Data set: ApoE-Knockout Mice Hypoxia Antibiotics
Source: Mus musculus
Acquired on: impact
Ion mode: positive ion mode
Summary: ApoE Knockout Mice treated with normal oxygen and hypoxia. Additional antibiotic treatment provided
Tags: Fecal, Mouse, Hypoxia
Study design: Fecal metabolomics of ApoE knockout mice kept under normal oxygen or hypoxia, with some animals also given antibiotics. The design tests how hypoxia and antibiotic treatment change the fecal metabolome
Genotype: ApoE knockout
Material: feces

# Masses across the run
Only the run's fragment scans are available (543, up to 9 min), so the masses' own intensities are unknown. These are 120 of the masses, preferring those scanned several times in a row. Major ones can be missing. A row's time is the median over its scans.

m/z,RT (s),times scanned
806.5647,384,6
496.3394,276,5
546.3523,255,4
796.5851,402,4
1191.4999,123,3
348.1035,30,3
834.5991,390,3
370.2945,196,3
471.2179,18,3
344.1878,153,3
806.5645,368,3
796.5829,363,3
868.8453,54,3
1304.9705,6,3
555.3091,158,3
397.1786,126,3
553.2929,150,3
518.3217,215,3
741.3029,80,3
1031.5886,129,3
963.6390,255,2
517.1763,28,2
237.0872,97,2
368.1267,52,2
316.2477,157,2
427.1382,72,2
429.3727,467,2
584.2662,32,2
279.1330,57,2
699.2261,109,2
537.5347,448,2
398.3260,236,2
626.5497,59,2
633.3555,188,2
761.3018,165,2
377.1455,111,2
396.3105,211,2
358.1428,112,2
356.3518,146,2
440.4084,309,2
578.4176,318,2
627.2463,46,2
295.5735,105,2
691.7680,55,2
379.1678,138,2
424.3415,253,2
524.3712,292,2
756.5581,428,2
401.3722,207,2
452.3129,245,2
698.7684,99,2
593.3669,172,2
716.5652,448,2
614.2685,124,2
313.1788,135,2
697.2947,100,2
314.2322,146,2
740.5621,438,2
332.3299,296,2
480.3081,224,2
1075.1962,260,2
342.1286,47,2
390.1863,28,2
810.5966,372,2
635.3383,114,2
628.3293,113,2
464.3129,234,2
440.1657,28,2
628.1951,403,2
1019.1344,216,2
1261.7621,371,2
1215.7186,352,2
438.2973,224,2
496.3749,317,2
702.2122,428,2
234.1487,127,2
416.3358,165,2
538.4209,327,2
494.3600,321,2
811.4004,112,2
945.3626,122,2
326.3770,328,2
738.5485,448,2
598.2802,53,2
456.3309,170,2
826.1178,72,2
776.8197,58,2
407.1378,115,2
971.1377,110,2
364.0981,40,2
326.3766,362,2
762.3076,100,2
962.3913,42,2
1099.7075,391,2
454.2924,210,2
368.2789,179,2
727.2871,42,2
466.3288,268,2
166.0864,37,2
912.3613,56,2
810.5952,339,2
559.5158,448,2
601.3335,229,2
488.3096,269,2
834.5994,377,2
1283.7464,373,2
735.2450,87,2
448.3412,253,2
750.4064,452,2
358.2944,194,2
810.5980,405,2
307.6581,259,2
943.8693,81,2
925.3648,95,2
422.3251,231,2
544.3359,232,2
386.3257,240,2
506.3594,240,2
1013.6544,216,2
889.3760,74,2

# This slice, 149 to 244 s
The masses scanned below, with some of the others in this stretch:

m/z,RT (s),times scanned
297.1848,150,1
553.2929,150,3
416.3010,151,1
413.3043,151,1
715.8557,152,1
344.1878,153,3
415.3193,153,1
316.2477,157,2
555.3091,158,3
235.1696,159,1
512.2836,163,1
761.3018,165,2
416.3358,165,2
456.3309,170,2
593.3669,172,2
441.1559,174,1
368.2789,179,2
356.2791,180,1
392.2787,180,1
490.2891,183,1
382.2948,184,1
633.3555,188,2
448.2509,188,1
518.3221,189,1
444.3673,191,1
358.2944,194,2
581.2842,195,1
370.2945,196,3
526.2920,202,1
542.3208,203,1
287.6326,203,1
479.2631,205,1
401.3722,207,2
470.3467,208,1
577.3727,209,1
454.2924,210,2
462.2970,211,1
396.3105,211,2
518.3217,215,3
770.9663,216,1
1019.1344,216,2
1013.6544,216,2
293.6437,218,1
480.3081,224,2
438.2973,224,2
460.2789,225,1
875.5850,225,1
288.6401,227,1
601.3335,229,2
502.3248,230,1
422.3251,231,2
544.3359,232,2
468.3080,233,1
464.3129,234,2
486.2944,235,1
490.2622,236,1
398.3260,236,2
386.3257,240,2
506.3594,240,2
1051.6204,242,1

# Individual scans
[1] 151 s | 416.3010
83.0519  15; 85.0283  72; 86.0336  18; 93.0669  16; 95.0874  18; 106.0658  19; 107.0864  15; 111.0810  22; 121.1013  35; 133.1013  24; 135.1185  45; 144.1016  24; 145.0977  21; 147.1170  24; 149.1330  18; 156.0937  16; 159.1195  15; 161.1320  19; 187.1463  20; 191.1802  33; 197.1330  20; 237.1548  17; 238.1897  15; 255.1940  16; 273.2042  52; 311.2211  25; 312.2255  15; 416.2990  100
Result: [M+H]+ of CAR 15:1;O2, C22H41NO6 (rule-based lipid annotation).
Annotated peaks: m/z 85.0283 C4H5O2+; m/z 106.0658 C7H8N+; m/z 111.0810 C7H11O+; m/z 121.1013 C9H13+; m/z 133.1013 C10H13+; m/z 144.1016 C7H14NO2+; m/z 147.1170 C11H15+; m/z 149.1330 C11H17+; m/z 156.0937 C12H12+•; m/z 161.1320 C12H17+; m/z 197.1330 C15H17+; m/z 255.1940 C15H27O3+; m/z 273.2042 C15H29O4+; m/z 311.2211 C18H31O4+; m/z 416.2990 precursor

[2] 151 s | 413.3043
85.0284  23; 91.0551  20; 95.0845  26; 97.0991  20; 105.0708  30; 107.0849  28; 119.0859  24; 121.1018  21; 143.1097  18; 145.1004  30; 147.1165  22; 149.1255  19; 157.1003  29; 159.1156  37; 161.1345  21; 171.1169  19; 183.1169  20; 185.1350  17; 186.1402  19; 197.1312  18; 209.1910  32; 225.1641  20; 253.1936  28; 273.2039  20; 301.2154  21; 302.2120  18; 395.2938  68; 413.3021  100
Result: The ion is C27H41O3+. Confidence 0.99.
Annotated peaks: m/z 85.0284 C4H5O2+; m/z 95.0845 C7H11+; m/z 107.0849 C8H11+; m/z 119.0859 C9H11+; m/z 121.1018 C9H13+; m/z 145.1004 C11H13+; m/z 147.1165 C11H15+; m/z 157.1003 C12H13+; m/z 159.1156 C12H15+; m/z 171.1169 C13H15+; m/z 183.1169 C14H15+; m/z 186.1402 C14H18+•; m/z 197.1312 C15H17+; m/z 225.1641 C17H21+; m/z 253.1936 C19H25+; m/z 301.2154 C20H29O2+; m/z 395.2938 C27H39O2+; m/z 413.3021 precursor
Chance of each structure for C27H40O3 [M+H]+: Calcipotriol, C=C1C(=CC=C2CCCC3(C)C2CCC3C(C)C=CC(O)C2CC2)CC(O)CC1O, p=0.21; C=C1C(=CC=C2CCCC3(C)C2CCC3C(C)C=C=CC(C)(C)O)CC(O)CC1O, p=0.07; not listed, p=0.72

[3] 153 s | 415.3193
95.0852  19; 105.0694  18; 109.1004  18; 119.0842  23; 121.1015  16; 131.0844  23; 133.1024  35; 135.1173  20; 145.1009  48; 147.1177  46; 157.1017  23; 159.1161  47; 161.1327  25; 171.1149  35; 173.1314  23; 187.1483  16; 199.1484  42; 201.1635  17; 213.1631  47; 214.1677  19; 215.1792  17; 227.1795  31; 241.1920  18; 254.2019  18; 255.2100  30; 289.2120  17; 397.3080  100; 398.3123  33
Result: Putatively trihydroxycholestanoic acid (C27H46O5, [M+H-2H2O]+): CC(CCCC(C)C1CCC2C3C(O)CC4CC(O)CCC4(C)C3CC(O)C12C)C(=O)O. Belongs to Steroids and steroid derivatives.
Annotated peaks: m/z 95.0852 C7H11+; m/z 105.0694 C8H9+; m/z 109.1004 C8H13+; m/z 121.1015 C9H13+; m/z 131.0844 C10H11+; m/z 135.1173 C10H15+; m/z 145.1009 C11H13+; m/z 157.1017 C12H13+; m/z 159.1161 C12H15+; m/z 161.1327 C12H17+; m/z 173.1314 C13H17+; m/z 187.1483 C14H19+; m/z 199.1484 C15H19+; m/z 201.1635 C15H21+; m/z 213.1631 C16H21+; m/z 215.1792 C16H23+; m/z 227.1795 C17H23+; m/z 254.2019 C19H26+•; m/z 255.2100 C19H27+; m/z 397.3080 C27H41O2+

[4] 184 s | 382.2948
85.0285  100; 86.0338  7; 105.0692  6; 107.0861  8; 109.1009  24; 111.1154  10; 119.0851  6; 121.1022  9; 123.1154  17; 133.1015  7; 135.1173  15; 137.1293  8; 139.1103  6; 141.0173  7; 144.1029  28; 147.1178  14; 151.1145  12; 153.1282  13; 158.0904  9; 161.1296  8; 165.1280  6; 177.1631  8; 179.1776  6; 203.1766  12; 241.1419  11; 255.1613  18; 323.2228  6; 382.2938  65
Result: CAR 15:2, C22H39NO4, [M+H]+; acylcarnitine by its class-specific fragments.
Annotated peaks: m/z 85.0285 C4H5O2+; m/z 105.0692 C8H9+; m/z 107.0861 C8H11+; m/z 109.1009 C8H13+; m/z 119.0851 C9H11+; m/z 133.1015 C10H13+; m/z 135.1173 C10H15+; m/z 141.0173 C6H5O4+; m/z 165.1280 C11H17O+; m/z 177.1631 C13H21+; m/z 241.1419 C13H21O4+; m/z 382.2938 precursor

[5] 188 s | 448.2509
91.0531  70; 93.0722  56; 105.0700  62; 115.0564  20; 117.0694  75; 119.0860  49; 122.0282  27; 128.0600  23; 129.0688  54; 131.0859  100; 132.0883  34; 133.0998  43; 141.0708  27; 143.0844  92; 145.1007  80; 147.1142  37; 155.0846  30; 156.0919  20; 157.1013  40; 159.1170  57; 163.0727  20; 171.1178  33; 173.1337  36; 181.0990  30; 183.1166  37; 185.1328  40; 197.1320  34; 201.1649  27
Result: Best ion formula, uncertain: C25H38NO4S+. Confidence 0.54.
Annotated peaks: m/z 91.0531 C7H7+; m/z 105.0700 C8H9+; m/z 115.0564 C6H11S+; m/z 117.0694 C9H9+; m/z 119.0860 C9H11+; m/z 129.0688 C10H9+; m/z 131.0859 C10H11+; m/z 143.0844 C11H11+; m/z 145.1007 C11H13+; m/z 155.0846 C12H11+; m/z 157.1013 C12H13+; m/z 159.1170 C12H15+; m/z 183.1166 C14H15+; m/z 185.1328 C14H17+; m/z 197.1320 C15H17+

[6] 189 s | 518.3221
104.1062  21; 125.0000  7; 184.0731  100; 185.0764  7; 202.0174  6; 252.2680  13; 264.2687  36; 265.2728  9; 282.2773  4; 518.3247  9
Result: Lipid: LPC 18:3 (C26H48NO7P, [M+H]+).
Annotated peaks: m/z 104.1062 C5H14NO+; m/z 125.0000 C2H6O4P+; m/z 184.0731 C5H15NO4P+; m/z 252.2680 C17H34N+; m/z 264.2687 C18H34N+; m/z 282.2773 C18H36NO+; m/z 518.3247 precursor

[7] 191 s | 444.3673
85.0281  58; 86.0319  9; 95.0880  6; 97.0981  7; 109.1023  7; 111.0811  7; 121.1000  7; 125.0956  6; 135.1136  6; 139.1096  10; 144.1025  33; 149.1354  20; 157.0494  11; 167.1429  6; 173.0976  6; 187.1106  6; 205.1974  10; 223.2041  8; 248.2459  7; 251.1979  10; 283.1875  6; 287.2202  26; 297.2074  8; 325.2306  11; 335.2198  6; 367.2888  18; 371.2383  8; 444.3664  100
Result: [M+H]+ of CAR 18:0;O, C25H49NO5 (rule-based lipid annotation).
Annotated peaks: m/z 85.0281 C4H5O2+; m/z 111.0811 C7H11O+; m/z 121.1000 C9H13+; m/z 125.0956 C8H13O+; m/z 144.1025 C7H14NO2+; m/z 157.0494 C7H9O4+; m/z 167.1429 C11H19O+; m/z 187.1106 C13H15O+; m/z 223.2041 C15H27O+; m/z 287.2202 C16H31O4+; m/z 444.3664 precursor

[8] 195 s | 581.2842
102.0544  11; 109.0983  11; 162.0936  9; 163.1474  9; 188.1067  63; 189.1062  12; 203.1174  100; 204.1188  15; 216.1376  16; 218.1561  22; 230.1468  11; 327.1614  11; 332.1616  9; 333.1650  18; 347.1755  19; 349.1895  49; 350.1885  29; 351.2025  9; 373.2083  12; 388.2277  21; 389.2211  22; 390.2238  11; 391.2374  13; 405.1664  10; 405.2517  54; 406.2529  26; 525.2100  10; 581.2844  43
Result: Neutral losses: C6H8O6 to 405.2517. Low-mass fragments fit 163.1474 C12H19+, 102.0544 C4H8NO2+.

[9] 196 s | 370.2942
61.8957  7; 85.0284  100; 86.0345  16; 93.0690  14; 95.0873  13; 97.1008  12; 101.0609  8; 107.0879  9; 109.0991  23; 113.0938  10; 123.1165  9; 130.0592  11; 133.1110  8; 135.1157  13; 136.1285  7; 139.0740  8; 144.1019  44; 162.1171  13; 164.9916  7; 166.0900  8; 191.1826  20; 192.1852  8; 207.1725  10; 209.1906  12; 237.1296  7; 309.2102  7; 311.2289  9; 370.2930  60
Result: The ion is C21H40NO4+. Confidence 0.99.
Annotated peaks: m/z 85.0284 C4H5O2+; m/z 93.0690 C7H9+; m/z 97.1008 C7H13+; m/z 123.1165 C9H15+; m/z 135.1157 C10H15+; m/z 139.0740 C8H11O2+; m/z 144.1019 C7H14NO2+; m/z 209.1906 C14H25O+; m/z 370.2930 precursor

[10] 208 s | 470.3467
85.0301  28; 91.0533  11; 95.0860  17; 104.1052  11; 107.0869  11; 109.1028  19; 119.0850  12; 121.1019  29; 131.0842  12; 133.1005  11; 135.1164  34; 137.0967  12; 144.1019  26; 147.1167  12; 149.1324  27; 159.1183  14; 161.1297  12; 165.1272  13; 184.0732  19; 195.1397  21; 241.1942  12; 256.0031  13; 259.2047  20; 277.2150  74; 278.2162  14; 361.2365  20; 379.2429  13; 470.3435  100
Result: Best ion formula, uncertain: C26H48NO6+. A better scan would help confirm this. Confidence 0.70.
Annotated peaks: m/z 91.0533 C7H7+; m/z 95.0860 C7H11+; m/z 119.0850 C9H11+; m/z 131.0842 C10H11+; m/z 133.1005 C10H13+; m/z 135.1164 C10H15+; m/z 137.0967 C9H13O+; m/z 144.1019 C7H14NO2+; m/z 147.1167 C11H15+; m/z 149.1324 C11H17+; m/z 165.1272 C11H17O+; m/z 241.1942 C18H25+; m/z 277.2150 C18H29O2+; m/z 470.3435 precursor

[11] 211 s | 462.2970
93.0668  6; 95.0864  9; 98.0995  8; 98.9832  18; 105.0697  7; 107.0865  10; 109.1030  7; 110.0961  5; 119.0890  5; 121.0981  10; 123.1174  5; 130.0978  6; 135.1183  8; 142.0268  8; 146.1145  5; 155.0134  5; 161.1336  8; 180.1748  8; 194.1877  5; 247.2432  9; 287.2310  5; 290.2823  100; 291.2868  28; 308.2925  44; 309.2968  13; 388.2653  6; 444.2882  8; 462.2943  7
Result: Likely the lipid LPE O-18:3 (C23H44NO6P, [M+H]+). Confidence 0.84.
Annotated peaks: m/z 98.9832 H4O4P+; m/z 105.0697 C8H9+; m/z 110.0961 C7H12N+; m/z 123.1174 C9H15+; m/z 142.0268 C2H9NO4P+; m/z 180.1748 C12H22N+; m/z 290.2823 C20H36N+; m/z 308.2925 C20H38NO+; m/z 444.2882 C23H43NO5P+; m/z 462.2943 precursor

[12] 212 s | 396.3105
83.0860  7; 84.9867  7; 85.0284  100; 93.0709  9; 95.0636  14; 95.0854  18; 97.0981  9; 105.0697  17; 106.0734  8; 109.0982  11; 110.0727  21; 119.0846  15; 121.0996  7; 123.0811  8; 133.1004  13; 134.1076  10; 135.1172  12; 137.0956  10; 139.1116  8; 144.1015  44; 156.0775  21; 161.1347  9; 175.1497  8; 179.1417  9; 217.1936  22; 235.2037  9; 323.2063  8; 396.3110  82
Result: The ion is C23H42NO4+. Confidence 0.97.
Annotated peaks: m/z 83.0860 C6H11+; m/z 85.0284 C4H5O2+; m/z 95.0854 C7H11+; m/z 105.0697 C8H9+; m/z 119.0846 C9H11+; m/z 123.0811 C8H11O+; m/z 133.1004 C10H13+; m/z 135.1172 C10H15+; m/z 137.0956 C9H13O+; m/z 139.1116 C9H15O+; m/z 144.1015 C7H14NO2+; m/z 179.1417 C12H19O+; m/z 217.1936 C16H25+; m/z 235.2037 C16H27O+; m/z 396.3110 precursor

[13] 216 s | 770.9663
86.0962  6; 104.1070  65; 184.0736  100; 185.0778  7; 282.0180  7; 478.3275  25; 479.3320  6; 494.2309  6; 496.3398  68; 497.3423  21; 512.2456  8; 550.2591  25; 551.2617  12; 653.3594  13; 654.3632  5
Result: Low-mass fragments fit 104.1070 C5H14NO+, 86.0962 C5H12N+.

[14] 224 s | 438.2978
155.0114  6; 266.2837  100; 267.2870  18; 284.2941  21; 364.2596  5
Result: C21H44NO6P, seen as [M+H]+: LPE O-16:1. Belongs to ether lysophosphatidylethanolamine.
Annotated peaks: m/z 266.2837 C18H36N+; m/z 284.2941 C18H38NO+; m/z 364.2596 C18H39NO4P+

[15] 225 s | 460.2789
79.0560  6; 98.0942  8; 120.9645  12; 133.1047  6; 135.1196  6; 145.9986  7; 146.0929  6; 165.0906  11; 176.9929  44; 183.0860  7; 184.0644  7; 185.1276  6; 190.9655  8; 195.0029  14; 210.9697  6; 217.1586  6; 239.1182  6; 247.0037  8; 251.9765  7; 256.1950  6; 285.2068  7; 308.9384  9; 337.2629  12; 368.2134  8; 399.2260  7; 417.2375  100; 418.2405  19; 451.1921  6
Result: Appears at about the same time as scan 14, and the two masses fit one molecule, C21H44NO6P, as [M+H]+ there and [M+Na]+ here. Tentatively the lipid LPE O-16:1 (C21H44NO6P, [M+Na]+). Confidence 0.64.
Annotated peaks: m/z 165.0906 C10H13O2+; m/z 176.9929 C3H7NaO5P+; m/z 195.0029 C3H9NaO6P+; m/z 217.1586 C15H21O+; m/z 399.2260 C19H37NaO5P+; m/z 417.2375 C19H39NaO6P+

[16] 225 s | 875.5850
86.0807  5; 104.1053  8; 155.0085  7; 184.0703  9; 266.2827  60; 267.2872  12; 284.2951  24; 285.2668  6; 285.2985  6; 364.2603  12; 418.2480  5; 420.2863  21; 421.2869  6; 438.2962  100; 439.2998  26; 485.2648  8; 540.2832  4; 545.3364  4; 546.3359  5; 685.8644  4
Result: Comes out with scan 14, and the two masses fit one molecule, C21H44NO6P, as [M+H]+ there and [2M+H]+ here. So this ion is probably C42H89N2O12P2+.
Annotated peaks: m/z 155.0085 C5H3N2O4+; m/z 266.2827 C18H36N+; m/z 284.2951 C18H38NO+; m/z 364.2603 C18H39NO4P+; m/z 438.2962 C21H45NO6P+; m/z 545.3364 C25H55O8P2+

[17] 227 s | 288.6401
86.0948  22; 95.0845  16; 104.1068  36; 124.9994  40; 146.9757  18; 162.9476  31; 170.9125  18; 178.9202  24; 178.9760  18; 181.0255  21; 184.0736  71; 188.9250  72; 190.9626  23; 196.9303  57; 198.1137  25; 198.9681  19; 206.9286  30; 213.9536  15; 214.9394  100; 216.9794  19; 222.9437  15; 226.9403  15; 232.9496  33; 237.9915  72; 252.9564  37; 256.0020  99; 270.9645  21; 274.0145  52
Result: No confident match or formula.

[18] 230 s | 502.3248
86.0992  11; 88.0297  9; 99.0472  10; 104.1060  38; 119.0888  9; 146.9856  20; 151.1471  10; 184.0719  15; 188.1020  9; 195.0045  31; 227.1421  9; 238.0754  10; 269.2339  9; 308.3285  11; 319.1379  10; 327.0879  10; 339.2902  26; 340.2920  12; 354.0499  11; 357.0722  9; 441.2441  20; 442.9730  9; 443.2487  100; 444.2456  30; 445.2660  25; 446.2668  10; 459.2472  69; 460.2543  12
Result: Best ion formula, uncertain: C24H50NNaO6P+.

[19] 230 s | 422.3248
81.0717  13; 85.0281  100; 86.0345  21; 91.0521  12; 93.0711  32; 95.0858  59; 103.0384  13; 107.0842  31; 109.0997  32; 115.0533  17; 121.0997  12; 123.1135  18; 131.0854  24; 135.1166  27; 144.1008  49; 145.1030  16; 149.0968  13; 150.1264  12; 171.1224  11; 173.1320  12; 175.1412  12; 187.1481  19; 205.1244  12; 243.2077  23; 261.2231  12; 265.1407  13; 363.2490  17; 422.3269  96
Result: Level 3: CAR 18:3 | C25H43NO4 | [M+H]+. Double-bond position and branching are not determined.
Annotated peaks: m/z 85.0281 C4H5O2+; m/z 95.0858 C7H11+; m/z 103.0384 C4H7O3+; m/z 115.0533 C9H7+; m/z 131.0854 C10H11+; m/z 135.1166 C10H15+; m/z 144.1008 C7H14NO2+; m/z 150.1264 C10H16N+; m/z 173.1320 C13H17+; m/z 187.1481 C14H19+; m/z 422.3269 precursor

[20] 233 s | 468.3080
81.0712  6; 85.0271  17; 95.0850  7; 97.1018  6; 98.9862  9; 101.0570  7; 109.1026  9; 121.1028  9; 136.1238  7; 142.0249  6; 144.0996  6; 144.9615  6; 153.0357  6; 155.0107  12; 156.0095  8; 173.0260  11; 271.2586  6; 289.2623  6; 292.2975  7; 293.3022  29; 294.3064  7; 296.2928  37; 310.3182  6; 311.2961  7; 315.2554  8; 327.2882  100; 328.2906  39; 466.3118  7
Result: LPE 17:0, C22H46NO7P, [M+H]+; lysophosphatidylethanolamine by its class-specific fragments.
Annotated peaks: m/z 95.0850 C7H11+; m/z 97.1018 C7H13+; m/z 155.0107 C3H8O5P+; m/z 292.2975 C20H38N+; m/z 296.2928 C19H38NO+; m/z 327.2882 C20H39O3+

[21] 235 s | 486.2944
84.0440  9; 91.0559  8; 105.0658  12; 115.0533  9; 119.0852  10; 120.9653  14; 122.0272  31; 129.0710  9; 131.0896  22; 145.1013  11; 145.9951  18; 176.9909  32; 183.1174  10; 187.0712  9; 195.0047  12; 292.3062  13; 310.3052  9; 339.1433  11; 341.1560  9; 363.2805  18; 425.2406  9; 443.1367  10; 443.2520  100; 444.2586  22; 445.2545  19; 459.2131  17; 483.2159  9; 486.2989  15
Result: Best ion formula, uncertain: C23H46NNaO6P+. Confidence 0.79. Likely class: Glycerophospholipids.
Annotated peaks: m/z 84.0440 C4H6NO+; m/z 115.0533 C9H7+; m/z 119.0852 C9H11+; m/z 145.1013 C11H13+; m/z 176.9909 C3H7NaO5P+; m/z 183.1174 C14H15+; m/z 425.2406 C21H39NaO5P+; m/z 443.2520 C21H41NaO6P+; m/z 486.2989 precursor

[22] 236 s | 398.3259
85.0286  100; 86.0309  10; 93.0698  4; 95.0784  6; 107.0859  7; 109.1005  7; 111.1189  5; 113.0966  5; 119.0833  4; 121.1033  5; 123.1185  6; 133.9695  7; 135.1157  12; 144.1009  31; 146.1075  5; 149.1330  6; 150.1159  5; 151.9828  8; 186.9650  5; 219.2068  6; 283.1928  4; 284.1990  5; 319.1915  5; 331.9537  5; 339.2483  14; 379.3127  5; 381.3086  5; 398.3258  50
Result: The ion is C23H44NO4+. Confidence 0.96. Likely class: Fatty Acyls.
Annotated peaks: m/z 85.0286 C4H5O2+; m/z 93.0698 C7H9+; m/z 107.0859 C8H11+; m/z 109.1005 C8H13+; m/z 113.0966 C7H13O+; m/z 135.1157 C10H15+; m/z 144.1009 C7H14NO2+; m/z 149.1330 C11H17+; m/z 398.3258 precursor

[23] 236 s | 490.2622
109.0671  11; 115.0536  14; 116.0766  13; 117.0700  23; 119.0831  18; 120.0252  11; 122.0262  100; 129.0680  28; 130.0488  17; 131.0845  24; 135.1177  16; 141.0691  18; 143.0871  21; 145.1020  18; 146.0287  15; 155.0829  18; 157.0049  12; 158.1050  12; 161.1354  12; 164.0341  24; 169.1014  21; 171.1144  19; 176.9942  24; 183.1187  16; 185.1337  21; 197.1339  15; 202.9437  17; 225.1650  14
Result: Low-mass fragments fit 169.1014 C13H13+, 141.0691 C11H9+, 131.0845 C10H11+, 130.0488 C5H8NO3+, 117.0700 C9H9+, 115.0536 C9H7+.

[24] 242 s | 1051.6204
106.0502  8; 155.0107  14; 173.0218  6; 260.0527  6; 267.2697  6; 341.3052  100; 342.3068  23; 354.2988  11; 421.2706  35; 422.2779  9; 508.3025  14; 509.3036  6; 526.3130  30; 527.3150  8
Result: The ion is C48H97N2O18P2+. Confidence 0.95. Likely class: Glycerophospholipids.
Annotated peaks: m/z 106.0502 C3H8NO3+; m/z 155.0107 C3H8O5P+; m/z 260.0527 C6H15NO8P+; m/z 354.2988 C21H40NO3+

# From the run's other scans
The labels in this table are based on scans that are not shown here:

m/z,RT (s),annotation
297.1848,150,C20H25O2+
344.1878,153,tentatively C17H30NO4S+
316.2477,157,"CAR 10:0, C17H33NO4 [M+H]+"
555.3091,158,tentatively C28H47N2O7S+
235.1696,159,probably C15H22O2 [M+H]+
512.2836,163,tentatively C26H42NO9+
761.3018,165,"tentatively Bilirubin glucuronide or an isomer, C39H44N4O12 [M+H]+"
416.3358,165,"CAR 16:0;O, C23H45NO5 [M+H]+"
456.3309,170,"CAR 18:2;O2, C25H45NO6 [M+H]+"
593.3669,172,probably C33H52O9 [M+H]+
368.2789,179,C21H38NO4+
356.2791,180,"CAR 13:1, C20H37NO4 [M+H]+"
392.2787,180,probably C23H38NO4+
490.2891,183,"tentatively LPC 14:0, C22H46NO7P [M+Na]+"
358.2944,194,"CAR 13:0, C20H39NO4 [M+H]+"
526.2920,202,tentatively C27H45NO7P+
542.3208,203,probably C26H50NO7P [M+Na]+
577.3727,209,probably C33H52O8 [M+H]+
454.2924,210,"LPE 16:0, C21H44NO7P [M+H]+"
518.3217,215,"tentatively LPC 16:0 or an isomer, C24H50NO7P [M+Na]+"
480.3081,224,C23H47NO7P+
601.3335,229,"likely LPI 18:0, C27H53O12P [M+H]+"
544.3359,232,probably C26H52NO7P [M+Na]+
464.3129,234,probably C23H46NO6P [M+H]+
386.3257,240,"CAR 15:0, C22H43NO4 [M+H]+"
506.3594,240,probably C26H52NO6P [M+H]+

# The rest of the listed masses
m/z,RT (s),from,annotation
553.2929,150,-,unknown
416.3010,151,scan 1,"CAR 15:1;O2, C22H41NO6 [M+H]+"
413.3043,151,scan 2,C27H41O3+
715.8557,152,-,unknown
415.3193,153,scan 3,"putatively trihydroxycholestanoic acid, C27H46O5 [M+H-2H2O]+"
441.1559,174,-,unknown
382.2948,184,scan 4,"CAR 15:2, C22H39NO4 [M+H]+"
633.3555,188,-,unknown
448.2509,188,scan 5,tentatively C25H38NO4S+
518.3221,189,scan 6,"LPC 18:3, C26H48NO7P [M+H]+"
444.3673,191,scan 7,"CAR 18:0;O, C25H49NO5 [M+H]+"
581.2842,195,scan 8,unknown
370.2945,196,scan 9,C21H40NO4+
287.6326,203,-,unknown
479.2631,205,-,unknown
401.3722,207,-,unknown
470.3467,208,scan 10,tentatively C26H48NO6+
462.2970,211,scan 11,"likely LPE O-18:3, C23H44NO6P [M+H]+"
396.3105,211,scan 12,C23H42NO4+
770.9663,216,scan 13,unknown
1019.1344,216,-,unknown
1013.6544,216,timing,probably [2M+Na]+ of the molecule that gives 518.3217 (tentatively LPC 16:0 or an isomer)
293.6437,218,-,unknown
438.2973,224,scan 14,"putatively LPE O-16:1, C21H44NO6P [M+H]+"
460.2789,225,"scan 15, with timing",probably [M+Na]+ of the molecule that gives 438.2973 (putatively LPE O-16:1)
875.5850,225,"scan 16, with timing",probably [2M+H]+ of the molecule that gives 438.2973 (putatively LPE O-16:1)
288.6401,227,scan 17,unknown
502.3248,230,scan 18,tentatively C24H50NNaO6P+
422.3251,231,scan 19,"CAR 18:3, C25H43NO4 [M+H]+"
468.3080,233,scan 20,"LPE 17:0, C22H46NO7P [M+H]+"
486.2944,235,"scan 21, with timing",probably [M+Na]+ of the molecule that gives 464.3129 (C23H46NO6P)
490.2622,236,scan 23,unknown
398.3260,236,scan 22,C23H44NO4+
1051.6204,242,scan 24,C48H97N2O18P2+

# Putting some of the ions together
- At 215 s, 2 masses probably come from one molecule, tentatively LPC 16:0 or an isomer (C24H50NO7P): 518.3217 [M+Na]+ and 1013.6544 [2M+Na]+.
- At 224 s, 3 masses probably come from one molecule, putatively LPE O-16:1 (C21H44NO6P): 438.2973 [M+H]+, 460.2789 [M+Na]+ and 875.5850 [2M+H]+.
- At 234 s, 2 masses probably come from one molecule, C23H46NO6P: 464.3129 [M+H]+ and 486.2944 [M+Na]+.